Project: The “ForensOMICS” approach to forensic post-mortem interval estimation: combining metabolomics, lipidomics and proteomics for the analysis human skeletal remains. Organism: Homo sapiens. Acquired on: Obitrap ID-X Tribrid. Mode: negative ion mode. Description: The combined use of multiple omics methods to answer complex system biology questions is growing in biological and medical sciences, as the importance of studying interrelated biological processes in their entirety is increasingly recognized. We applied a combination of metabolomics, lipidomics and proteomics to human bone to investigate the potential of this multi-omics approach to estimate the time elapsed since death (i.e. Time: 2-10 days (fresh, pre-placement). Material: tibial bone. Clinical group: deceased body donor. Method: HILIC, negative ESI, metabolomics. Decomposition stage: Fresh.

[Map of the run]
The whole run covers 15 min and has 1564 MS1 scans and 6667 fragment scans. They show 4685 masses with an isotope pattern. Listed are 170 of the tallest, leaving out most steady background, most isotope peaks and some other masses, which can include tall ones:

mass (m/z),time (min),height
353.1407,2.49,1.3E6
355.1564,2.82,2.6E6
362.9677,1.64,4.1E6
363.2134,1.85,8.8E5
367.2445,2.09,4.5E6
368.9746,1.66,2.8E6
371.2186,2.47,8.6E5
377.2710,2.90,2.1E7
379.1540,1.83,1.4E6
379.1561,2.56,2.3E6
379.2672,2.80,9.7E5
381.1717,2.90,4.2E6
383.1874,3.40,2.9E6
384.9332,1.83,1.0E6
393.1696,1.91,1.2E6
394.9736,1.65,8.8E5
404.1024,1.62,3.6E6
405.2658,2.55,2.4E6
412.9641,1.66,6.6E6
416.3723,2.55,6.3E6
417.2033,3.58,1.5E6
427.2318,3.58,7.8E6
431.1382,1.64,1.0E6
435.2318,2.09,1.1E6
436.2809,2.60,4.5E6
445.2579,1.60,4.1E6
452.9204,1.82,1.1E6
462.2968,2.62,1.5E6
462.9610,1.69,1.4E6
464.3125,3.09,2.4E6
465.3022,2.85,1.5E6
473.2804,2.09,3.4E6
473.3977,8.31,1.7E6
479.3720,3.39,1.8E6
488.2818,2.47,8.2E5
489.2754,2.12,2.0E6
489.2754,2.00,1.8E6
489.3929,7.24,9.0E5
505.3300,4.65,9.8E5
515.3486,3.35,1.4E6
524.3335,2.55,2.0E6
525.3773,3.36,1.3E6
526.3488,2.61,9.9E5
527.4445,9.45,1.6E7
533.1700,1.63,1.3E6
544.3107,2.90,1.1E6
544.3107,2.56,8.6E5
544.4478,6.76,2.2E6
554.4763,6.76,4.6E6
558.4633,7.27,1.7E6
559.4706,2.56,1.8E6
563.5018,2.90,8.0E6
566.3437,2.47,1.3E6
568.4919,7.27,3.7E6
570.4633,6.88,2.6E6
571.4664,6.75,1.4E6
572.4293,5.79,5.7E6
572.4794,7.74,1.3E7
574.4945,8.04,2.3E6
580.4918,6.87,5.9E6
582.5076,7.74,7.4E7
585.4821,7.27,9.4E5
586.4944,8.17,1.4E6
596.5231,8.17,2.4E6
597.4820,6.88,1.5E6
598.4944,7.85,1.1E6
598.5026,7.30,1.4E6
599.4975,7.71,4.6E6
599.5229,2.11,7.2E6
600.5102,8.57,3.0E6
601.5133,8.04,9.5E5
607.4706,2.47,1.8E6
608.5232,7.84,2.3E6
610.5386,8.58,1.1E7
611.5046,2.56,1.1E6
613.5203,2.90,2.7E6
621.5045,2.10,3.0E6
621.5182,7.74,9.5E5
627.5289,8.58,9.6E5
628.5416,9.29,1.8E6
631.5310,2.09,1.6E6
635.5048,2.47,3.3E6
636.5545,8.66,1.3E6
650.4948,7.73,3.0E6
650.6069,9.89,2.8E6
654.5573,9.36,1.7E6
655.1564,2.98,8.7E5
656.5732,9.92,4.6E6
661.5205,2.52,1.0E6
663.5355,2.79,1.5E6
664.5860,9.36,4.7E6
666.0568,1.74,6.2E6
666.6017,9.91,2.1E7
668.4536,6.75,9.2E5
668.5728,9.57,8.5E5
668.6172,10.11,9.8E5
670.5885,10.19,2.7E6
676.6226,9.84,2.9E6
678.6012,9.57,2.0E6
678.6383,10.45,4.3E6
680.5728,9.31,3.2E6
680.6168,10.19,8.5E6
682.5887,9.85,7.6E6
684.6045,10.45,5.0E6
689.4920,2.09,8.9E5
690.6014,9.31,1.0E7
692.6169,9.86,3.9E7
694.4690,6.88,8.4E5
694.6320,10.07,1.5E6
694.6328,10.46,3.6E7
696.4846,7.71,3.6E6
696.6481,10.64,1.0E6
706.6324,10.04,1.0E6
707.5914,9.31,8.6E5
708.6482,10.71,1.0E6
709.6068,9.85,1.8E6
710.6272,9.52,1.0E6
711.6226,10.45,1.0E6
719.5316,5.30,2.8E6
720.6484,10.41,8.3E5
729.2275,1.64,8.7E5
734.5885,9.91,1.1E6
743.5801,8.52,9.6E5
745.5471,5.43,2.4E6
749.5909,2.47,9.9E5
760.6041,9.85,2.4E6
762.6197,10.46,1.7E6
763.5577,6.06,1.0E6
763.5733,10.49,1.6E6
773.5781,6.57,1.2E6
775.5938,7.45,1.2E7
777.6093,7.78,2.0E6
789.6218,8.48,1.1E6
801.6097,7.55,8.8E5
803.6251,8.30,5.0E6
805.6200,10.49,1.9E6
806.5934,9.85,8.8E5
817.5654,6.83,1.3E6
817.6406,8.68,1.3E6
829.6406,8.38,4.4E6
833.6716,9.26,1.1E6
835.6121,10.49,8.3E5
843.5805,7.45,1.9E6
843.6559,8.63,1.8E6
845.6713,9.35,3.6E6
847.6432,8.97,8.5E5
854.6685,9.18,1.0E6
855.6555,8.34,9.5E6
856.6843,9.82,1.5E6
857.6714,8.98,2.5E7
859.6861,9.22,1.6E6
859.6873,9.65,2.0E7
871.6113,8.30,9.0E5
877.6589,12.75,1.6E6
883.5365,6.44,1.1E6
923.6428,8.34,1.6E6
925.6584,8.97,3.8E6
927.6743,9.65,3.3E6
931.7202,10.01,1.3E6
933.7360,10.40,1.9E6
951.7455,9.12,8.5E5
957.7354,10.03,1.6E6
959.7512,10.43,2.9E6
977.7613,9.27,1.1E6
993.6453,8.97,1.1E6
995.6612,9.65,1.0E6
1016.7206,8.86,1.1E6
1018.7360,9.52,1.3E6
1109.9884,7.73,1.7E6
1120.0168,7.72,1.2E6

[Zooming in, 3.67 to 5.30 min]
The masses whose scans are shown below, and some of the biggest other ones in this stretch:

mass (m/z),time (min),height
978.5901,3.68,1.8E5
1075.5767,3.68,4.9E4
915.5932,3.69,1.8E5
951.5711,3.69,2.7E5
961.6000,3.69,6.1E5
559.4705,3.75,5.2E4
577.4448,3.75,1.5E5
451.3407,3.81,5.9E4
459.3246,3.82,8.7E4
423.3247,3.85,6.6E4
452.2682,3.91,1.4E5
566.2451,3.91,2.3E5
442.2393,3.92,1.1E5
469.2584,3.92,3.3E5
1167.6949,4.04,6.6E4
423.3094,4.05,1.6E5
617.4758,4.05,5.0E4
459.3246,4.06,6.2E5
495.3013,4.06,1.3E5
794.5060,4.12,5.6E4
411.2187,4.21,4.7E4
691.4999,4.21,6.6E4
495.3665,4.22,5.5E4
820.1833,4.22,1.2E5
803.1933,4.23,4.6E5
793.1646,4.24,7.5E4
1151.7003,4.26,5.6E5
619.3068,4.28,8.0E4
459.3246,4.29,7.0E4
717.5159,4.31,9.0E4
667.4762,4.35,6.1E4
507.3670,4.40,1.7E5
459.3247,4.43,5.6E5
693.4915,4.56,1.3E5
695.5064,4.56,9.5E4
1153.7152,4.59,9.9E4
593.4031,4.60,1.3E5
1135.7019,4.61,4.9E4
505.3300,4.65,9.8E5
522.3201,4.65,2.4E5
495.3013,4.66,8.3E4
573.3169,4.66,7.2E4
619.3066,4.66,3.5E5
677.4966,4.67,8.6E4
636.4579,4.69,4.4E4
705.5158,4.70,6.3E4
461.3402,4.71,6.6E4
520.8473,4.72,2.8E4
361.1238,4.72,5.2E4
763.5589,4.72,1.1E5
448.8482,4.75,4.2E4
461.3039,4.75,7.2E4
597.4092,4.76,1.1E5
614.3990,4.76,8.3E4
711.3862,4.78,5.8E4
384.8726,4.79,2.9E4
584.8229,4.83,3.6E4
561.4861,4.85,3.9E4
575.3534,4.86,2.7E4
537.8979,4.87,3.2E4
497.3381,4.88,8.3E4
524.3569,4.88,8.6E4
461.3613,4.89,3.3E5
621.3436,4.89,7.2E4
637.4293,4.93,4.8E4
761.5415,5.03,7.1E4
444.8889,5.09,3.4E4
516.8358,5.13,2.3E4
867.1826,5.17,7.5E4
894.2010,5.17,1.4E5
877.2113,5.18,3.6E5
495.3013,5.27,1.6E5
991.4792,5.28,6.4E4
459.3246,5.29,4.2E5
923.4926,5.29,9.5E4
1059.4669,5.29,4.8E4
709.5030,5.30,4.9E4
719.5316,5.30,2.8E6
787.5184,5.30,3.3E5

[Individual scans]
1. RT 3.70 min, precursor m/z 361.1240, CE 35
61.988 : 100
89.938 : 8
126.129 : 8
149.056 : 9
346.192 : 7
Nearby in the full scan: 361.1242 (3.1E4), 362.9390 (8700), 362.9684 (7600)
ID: Ranked ion formulas (unconfirmed): C14H21N2O9- 0.23. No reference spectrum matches.

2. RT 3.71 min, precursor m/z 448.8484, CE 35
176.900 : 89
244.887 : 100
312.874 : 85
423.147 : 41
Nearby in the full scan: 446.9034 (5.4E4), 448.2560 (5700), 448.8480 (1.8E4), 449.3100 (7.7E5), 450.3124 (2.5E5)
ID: Reads as inorganic or metal-containing ion. Estimated probability 0.65. The spectrum may be mixed.

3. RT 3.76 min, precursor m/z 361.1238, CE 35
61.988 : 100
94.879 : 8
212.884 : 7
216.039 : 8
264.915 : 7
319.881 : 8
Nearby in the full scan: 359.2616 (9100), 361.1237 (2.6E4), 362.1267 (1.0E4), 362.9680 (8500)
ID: Formula: undetermined. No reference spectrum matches.

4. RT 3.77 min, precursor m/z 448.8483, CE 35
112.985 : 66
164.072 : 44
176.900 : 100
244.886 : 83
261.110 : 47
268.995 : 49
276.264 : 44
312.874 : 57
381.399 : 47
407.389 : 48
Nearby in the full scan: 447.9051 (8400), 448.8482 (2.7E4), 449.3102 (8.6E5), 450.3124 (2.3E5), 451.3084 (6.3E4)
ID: Reads as inorganic or metal-containing ion. A better scan would help confirm this. Estimated probability 0.78. The spectrum may be mixed.

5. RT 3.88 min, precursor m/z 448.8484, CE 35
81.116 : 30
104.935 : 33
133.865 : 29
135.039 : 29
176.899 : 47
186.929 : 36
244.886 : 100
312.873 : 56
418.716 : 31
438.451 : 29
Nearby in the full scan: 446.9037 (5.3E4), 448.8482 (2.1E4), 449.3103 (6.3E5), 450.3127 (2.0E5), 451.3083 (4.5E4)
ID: Reads as inorganic or metal-containing ion. Estimated probability 0.80. The spectrum may be mixed.

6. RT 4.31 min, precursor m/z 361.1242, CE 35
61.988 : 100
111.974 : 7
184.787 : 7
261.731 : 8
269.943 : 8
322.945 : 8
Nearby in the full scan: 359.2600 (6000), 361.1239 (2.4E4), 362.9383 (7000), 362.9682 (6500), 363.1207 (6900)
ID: Ranked ion formulas (unconfirmed): C18H21N2O4S- 0.12; C14H21N2O9- 0.09. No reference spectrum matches.

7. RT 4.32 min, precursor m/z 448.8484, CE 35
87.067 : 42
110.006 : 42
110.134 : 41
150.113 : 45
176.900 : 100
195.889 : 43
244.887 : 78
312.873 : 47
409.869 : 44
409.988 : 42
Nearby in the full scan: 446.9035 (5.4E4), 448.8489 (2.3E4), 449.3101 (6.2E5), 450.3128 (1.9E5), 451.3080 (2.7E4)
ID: Reads as inorganic or metal-containing ion. A better scan would help confirm this. Estimated probability 0.78. The spectrum may be mixed.

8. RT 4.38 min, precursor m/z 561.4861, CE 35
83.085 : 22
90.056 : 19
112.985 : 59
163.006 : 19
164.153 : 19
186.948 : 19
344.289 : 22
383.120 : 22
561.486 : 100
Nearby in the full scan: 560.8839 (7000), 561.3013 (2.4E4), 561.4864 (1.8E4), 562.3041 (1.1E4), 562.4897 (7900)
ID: Ion formula probably C36H65O4-. This ion alone may not settle the call. Much of the strong signal is not assigned to this ion. The spectrum may be mixed.

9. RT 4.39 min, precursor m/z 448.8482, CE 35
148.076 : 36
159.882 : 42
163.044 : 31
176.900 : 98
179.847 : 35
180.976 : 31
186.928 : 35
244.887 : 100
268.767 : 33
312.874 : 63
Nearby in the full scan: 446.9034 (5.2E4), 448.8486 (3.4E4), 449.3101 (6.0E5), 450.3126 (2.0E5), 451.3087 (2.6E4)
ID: Reads as inorganic or metal-containing ion. Estimated probability 0.80. The spectrum may be mixed.

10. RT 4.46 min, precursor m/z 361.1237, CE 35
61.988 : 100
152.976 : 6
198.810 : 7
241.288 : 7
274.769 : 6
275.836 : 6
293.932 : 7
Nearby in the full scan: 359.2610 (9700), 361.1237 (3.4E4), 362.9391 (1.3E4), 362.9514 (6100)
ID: Ranked ion formulas (unconfirmed): C18H21N2O4S- 0.16. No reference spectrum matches.

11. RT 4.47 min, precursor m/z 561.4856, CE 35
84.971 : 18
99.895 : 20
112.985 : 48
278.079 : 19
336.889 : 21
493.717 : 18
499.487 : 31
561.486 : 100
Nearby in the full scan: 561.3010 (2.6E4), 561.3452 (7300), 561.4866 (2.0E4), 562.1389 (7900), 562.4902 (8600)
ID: Ion formula probably C36H65O4-. This ion alone may not settle the call. Much of the strong signal is not assigned to this ion. The spectrum may be mixed.

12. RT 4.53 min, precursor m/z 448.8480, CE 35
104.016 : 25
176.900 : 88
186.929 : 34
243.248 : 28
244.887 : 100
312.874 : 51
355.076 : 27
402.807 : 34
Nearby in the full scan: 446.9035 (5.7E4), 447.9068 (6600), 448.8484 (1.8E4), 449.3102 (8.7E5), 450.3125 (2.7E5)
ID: Reads as inorganic or metal-containing ion. Estimated probability 0.80. The spectrum may be mixed.

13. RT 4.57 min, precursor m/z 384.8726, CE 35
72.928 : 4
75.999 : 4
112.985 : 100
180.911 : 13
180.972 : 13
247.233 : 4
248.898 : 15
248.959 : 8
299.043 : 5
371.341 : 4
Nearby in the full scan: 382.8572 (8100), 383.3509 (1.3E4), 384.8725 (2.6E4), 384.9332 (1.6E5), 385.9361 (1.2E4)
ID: Reads as inorganic or metal-containing ion. Estimated probability 0.80. The spectrum may be mixed.

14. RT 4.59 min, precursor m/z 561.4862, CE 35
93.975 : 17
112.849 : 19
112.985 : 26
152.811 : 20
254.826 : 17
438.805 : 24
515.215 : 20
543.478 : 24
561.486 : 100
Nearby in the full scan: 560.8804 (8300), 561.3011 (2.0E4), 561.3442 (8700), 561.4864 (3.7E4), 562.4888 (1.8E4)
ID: Ion formula probably C36H65O4-. This ion alone may not settle the call. Much of the strong signal is not assigned to this ion. The spectrum may be mixed.

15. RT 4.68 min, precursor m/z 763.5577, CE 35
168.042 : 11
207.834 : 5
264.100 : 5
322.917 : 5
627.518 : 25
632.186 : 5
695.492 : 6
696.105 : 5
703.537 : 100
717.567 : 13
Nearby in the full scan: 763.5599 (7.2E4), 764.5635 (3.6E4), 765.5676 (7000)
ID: Likely the lipid SM 34:1;O3 (C39H79N2O7P, [M+HCOO]-). A better scan would help confirm this. Estimated probability 0.72.
Peak assignments: 168.042 = C4H11NO4P- | 695.492 = C35H72N2O9P- (C5H8 lost) | 703.537 = C38H76N2O7P- (C2H4O2 lost)

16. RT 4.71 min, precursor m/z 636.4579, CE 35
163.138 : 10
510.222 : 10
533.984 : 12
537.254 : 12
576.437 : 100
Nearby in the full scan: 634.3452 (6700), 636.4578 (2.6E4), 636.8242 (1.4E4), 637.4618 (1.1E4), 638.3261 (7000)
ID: Neutral losses: C2H4O2 to 576.437. Ranked ion formulas (unconfirmed): C33H67NO8P- 0.32. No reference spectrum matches.

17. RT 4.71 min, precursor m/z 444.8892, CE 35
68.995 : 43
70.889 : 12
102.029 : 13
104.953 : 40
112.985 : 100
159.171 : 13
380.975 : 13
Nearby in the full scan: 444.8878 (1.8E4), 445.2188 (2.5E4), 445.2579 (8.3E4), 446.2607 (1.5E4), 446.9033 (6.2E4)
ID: Reads as inorganic or metal-containing ion. Estimated probability 0.80. The spectrum may be mixed.

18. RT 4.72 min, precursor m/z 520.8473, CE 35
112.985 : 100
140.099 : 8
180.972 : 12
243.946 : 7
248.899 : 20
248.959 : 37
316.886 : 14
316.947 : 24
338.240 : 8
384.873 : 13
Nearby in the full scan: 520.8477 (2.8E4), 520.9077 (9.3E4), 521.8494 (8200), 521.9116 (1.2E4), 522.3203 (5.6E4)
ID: Reads as inorganic or metal-containing ion. Estimated probability 0.80. The spectrum may be mixed.

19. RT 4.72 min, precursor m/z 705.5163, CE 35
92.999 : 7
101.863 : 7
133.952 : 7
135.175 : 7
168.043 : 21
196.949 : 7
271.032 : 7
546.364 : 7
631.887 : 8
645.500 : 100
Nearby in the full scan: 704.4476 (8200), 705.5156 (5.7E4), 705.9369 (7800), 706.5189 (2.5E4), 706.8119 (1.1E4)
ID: [M+HCOO]- of SM 31:1;O2, C36H73N2O6P (rule-based lipid annotation). Sum composition; the individual chains are not resolved.
Peak assignments: 196.949 = C3H2O8P-

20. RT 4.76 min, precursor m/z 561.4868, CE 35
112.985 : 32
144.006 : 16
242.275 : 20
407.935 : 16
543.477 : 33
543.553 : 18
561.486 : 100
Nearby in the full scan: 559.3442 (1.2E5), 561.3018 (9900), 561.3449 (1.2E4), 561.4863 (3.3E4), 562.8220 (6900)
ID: Ion formula probably C36H65O4-.

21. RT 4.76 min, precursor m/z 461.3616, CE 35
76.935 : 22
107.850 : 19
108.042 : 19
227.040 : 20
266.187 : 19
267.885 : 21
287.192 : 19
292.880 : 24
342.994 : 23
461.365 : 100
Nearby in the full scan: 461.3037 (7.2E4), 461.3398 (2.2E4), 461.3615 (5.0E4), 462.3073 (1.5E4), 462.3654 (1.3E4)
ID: Ion formula C29H49O4-; adduct and structure open. A better scan would help confirm this. The spectrum may be mixed.

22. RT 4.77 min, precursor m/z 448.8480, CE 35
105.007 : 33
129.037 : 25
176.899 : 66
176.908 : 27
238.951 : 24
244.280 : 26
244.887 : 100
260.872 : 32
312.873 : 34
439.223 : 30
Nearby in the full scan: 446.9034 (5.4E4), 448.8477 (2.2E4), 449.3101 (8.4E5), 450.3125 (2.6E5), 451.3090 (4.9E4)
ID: Reads as inorganic or metal-containing ion. A better scan would help confirm this. Estimated probability 0.78. The spectrum may be mixed.

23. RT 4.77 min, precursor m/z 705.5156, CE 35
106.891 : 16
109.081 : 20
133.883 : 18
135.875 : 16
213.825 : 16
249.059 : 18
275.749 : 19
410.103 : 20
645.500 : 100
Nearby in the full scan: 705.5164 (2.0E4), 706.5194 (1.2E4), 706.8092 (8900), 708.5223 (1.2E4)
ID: Ion formula probably C37H74N2O8P-. A better scan would help confirm this. Much of the strong signal is not assigned to this ion.

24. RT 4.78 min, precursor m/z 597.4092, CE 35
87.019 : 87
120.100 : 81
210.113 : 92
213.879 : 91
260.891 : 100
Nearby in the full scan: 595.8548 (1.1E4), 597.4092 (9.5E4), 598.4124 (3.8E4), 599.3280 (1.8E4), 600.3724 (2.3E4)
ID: Ion formula probably C35H58NaO6-. This ion alone may not settle the call. Much of the strong signal is not assigned to this ion.

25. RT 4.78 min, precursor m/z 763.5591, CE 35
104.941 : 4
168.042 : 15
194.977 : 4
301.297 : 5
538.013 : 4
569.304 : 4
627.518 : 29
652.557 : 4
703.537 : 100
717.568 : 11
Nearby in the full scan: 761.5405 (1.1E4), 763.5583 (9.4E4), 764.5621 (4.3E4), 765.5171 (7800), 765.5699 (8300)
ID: Likely the lipid SM 34:1;O3 (C39H79N2O7P, [M+HCOO]-). A better scan would help confirm this. Estimated probability 0.72.
Peak assignments: 168.042 = C4H11NO4P- | 703.537 = C38H76N2O7P- (C2H4O2 lost)

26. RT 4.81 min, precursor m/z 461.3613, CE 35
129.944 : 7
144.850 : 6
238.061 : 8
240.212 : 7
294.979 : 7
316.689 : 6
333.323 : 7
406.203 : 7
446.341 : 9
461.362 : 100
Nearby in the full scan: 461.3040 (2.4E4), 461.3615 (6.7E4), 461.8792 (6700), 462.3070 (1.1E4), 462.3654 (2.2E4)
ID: Ion formula C29H49O4-; adduct and structure open. A better scan would help confirm this.

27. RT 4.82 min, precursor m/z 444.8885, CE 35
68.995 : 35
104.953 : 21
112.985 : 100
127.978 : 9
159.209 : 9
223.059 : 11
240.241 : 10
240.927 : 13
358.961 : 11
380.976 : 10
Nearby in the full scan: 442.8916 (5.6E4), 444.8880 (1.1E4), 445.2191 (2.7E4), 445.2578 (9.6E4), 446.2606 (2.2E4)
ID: Reads as inorganic or metal-containing ion. Estimated probability 0.80. The spectrum may be mixed.

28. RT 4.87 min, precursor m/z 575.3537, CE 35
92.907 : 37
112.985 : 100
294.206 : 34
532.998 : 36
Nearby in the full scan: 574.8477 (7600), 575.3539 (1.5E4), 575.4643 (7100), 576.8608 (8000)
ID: Ion formula probably C31H50F3O6-. This ion alone may not settle the call. Estimated probability 0.62. The spectrum may be mixed.
Peak assignments: 112.985 = C2F3O2-

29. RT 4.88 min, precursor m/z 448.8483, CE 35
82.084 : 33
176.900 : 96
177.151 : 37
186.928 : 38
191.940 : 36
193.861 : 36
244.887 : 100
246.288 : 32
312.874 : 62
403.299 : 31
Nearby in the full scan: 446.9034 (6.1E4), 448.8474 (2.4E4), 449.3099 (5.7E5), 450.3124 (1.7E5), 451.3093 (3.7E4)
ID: Reads as inorganic or metal-containing ion. Estimated probability 0.80. The spectrum may be mixed.

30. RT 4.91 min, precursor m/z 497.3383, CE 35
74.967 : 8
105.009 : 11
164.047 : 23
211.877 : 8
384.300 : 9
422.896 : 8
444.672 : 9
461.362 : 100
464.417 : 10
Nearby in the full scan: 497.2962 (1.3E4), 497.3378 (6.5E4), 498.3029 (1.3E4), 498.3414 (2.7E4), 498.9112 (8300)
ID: Appears at about the same time as scan 21, and together they fit one molecule, C29H50O4, as [M-H]- there and [M+Cl]- here. That would make the ion C29H50ClO4-.
Peak assignments: 461.362 = C29H49O4- (HCl lost)

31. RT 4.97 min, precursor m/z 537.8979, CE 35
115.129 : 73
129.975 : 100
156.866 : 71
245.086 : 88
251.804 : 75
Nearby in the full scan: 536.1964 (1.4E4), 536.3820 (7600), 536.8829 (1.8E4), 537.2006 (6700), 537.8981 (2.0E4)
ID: Reads as inorganic or metal-containing ion. Estimated probability 0.65.

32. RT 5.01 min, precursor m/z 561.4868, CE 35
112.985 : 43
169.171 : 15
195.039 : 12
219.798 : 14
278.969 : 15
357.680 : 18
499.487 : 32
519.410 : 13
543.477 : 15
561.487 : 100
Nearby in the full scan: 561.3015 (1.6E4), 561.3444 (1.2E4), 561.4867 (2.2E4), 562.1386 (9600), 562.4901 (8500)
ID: Ion formula probably C36H65O4-. This ion alone may not settle the call. The spectrum may be mixed.

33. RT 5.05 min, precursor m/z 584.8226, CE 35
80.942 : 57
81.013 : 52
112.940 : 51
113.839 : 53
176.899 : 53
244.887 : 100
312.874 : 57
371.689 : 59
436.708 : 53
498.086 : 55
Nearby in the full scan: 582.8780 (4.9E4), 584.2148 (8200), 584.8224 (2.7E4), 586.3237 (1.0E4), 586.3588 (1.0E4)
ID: Reads as inorganic or metal-containing ion. Estimated probability 0.65.

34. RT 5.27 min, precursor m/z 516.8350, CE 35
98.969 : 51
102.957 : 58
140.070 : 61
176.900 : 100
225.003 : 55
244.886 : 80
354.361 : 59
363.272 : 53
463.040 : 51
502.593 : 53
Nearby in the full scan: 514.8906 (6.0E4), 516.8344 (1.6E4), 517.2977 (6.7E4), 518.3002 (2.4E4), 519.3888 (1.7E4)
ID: Reads as inorganic or metal-containing ion. Estimated probability 0.65. The spectrum may be mixed.

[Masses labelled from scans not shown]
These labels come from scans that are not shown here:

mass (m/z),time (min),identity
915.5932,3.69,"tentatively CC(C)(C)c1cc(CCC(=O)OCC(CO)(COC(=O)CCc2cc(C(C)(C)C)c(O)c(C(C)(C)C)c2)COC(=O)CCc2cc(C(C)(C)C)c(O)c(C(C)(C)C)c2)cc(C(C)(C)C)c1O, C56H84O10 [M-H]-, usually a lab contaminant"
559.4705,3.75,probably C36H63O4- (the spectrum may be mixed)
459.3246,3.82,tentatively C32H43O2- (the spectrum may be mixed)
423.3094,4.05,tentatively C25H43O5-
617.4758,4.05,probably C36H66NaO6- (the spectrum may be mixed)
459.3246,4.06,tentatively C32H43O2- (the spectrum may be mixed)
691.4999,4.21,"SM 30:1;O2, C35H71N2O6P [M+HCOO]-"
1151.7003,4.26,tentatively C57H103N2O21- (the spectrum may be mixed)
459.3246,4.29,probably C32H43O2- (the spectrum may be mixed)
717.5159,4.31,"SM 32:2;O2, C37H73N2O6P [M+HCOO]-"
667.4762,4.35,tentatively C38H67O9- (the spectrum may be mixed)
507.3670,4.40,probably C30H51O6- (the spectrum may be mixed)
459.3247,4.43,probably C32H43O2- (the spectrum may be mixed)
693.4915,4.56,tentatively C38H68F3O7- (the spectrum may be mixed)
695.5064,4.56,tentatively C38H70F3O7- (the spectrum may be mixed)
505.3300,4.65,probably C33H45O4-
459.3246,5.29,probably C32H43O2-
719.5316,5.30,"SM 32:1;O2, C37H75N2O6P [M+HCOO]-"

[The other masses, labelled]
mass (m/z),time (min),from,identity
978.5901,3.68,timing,"probably [M+NO3]- of the molecule that gives 915.5932 (C56H84O10), usually a lab contaminant"
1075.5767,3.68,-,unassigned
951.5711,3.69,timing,"probably [M+Cl]- of the molecule that gives 915.5932 (C56H84O10), usually a lab contaminant"
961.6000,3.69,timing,"probably [M+HCOO]- of the molecule that gives 915.5932 (C56H84O10), usually a lab contaminant"
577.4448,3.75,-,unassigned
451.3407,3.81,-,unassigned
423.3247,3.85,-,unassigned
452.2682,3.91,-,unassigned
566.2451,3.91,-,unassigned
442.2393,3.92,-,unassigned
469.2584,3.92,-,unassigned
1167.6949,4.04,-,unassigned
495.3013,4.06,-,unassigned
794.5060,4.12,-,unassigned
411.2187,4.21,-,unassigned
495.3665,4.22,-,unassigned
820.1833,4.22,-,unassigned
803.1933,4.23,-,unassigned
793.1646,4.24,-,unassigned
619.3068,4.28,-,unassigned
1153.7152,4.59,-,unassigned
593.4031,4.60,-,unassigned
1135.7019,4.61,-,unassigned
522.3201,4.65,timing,probably [M+NO3]- of the molecule that gives 505.3300 (C32H44O2)
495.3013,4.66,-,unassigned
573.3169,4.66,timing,probably [M+HCOO+HCOONa]- of the molecule that gives 505.3300 (C32H44O2)
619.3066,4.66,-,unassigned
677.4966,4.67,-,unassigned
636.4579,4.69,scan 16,unassigned
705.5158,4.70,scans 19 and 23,"SM 31:1;O2, C36H73N2O6P [M+HCOO]-"
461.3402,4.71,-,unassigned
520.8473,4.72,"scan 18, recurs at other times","probably an inorganic or metal-containing ion (perhaps background, or a peak's tail)"
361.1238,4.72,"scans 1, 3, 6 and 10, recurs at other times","unassigned (perhaps background, or a peak's tail)"
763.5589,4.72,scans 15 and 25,"likely SM 34:1;O3, C39H79N2O7P [M+HCOO]-"
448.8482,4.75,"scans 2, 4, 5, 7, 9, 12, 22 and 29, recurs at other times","probably an inorganic or metal-containing ion (perhaps background, or a peak's tail)"
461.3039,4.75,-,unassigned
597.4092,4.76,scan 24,tentatively C35H58NaO6- (the spectrum may be mixed)
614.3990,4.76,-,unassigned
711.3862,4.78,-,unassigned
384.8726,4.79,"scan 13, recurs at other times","probably an inorganic or metal-containing ion (perhaps background, or a peak's tail)"
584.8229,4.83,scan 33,probably an inorganic or metal-containing ion
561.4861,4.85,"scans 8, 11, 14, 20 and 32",tentatively C36H65O4- (the spectrum may be mixed)
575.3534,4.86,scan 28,tentatively C31H50F3O6- (the spectrum may be mixed)
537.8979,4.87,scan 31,probably an inorganic or metal-containing ion
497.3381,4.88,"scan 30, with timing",probably [M+Cl]- of the molecule that gives 461.3613 (C29H50O4)
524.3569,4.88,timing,probably [M+NO3]- of the molecule that gives 461.3613 (C29H50O4)
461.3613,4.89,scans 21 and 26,"probably C29H49O4- (the spectrum may be mixed), which with 497.3381 and 524.3569 fits [M-H]- of C29H50O4"
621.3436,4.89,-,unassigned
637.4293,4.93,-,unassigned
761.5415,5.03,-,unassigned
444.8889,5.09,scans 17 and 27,probably an inorganic or metal-containing ion
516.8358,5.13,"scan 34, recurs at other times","probably an inorganic or metal-containing ion (perhaps background, or a peak's tail)"
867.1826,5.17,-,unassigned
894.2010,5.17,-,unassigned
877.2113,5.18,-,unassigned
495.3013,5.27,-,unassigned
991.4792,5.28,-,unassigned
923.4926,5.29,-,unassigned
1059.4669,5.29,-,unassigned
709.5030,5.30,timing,probably [M+Cl]- of the molecule that gives 719.5316 (SM 32:1;O2)
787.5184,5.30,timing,probably [M+HCOO+HCOONa]- of the molecule that gives 719.5316 (SM 32:1;O2)

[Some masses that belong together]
- At 3.69 min, 4 masses probably come from one molecule, tentatively CC(C)(C)c1cc(CCC(=O)OCC(CO)(COC(=O)CCc2cc(C(C)(C)C)c(O)c(C(C)(C)C)c2)COC(=O)CCc2cc(C(C)(C)C)c(O)c(C(C)(C)C)c2)cc(C(C)(C)C)c1O (C56H84O10), usually a lab contaminant: 915.5932 [M-H]-, 961.6000 [M+HCOO]-, 951.5711 [M+Cl]- and 978.5901 [M+NO3]-.
- At 4.65 min, 3 masses probably come from one molecule, C32H44O2: 505.3300 [M+HCOO]-, 522.3201 [M+NO3]- and 573.3169 [M+HCOO+HCOONa]-.
- At 4.89 min, 3 masses probably come from one molecule, C29H50O4: 461.3613 [M-H]-, 497.3381 [M+Cl]- and 524.3569 [M+NO3]-.
- At 5.30 min, 3 masses probably come from one molecule, SM 32:1;O2 (C37H75N2O6P): 719.5316 [M+HCOO]-, 709.5030 [M+Cl]- and 787.5184 [M+HCOO+HCOONa]-.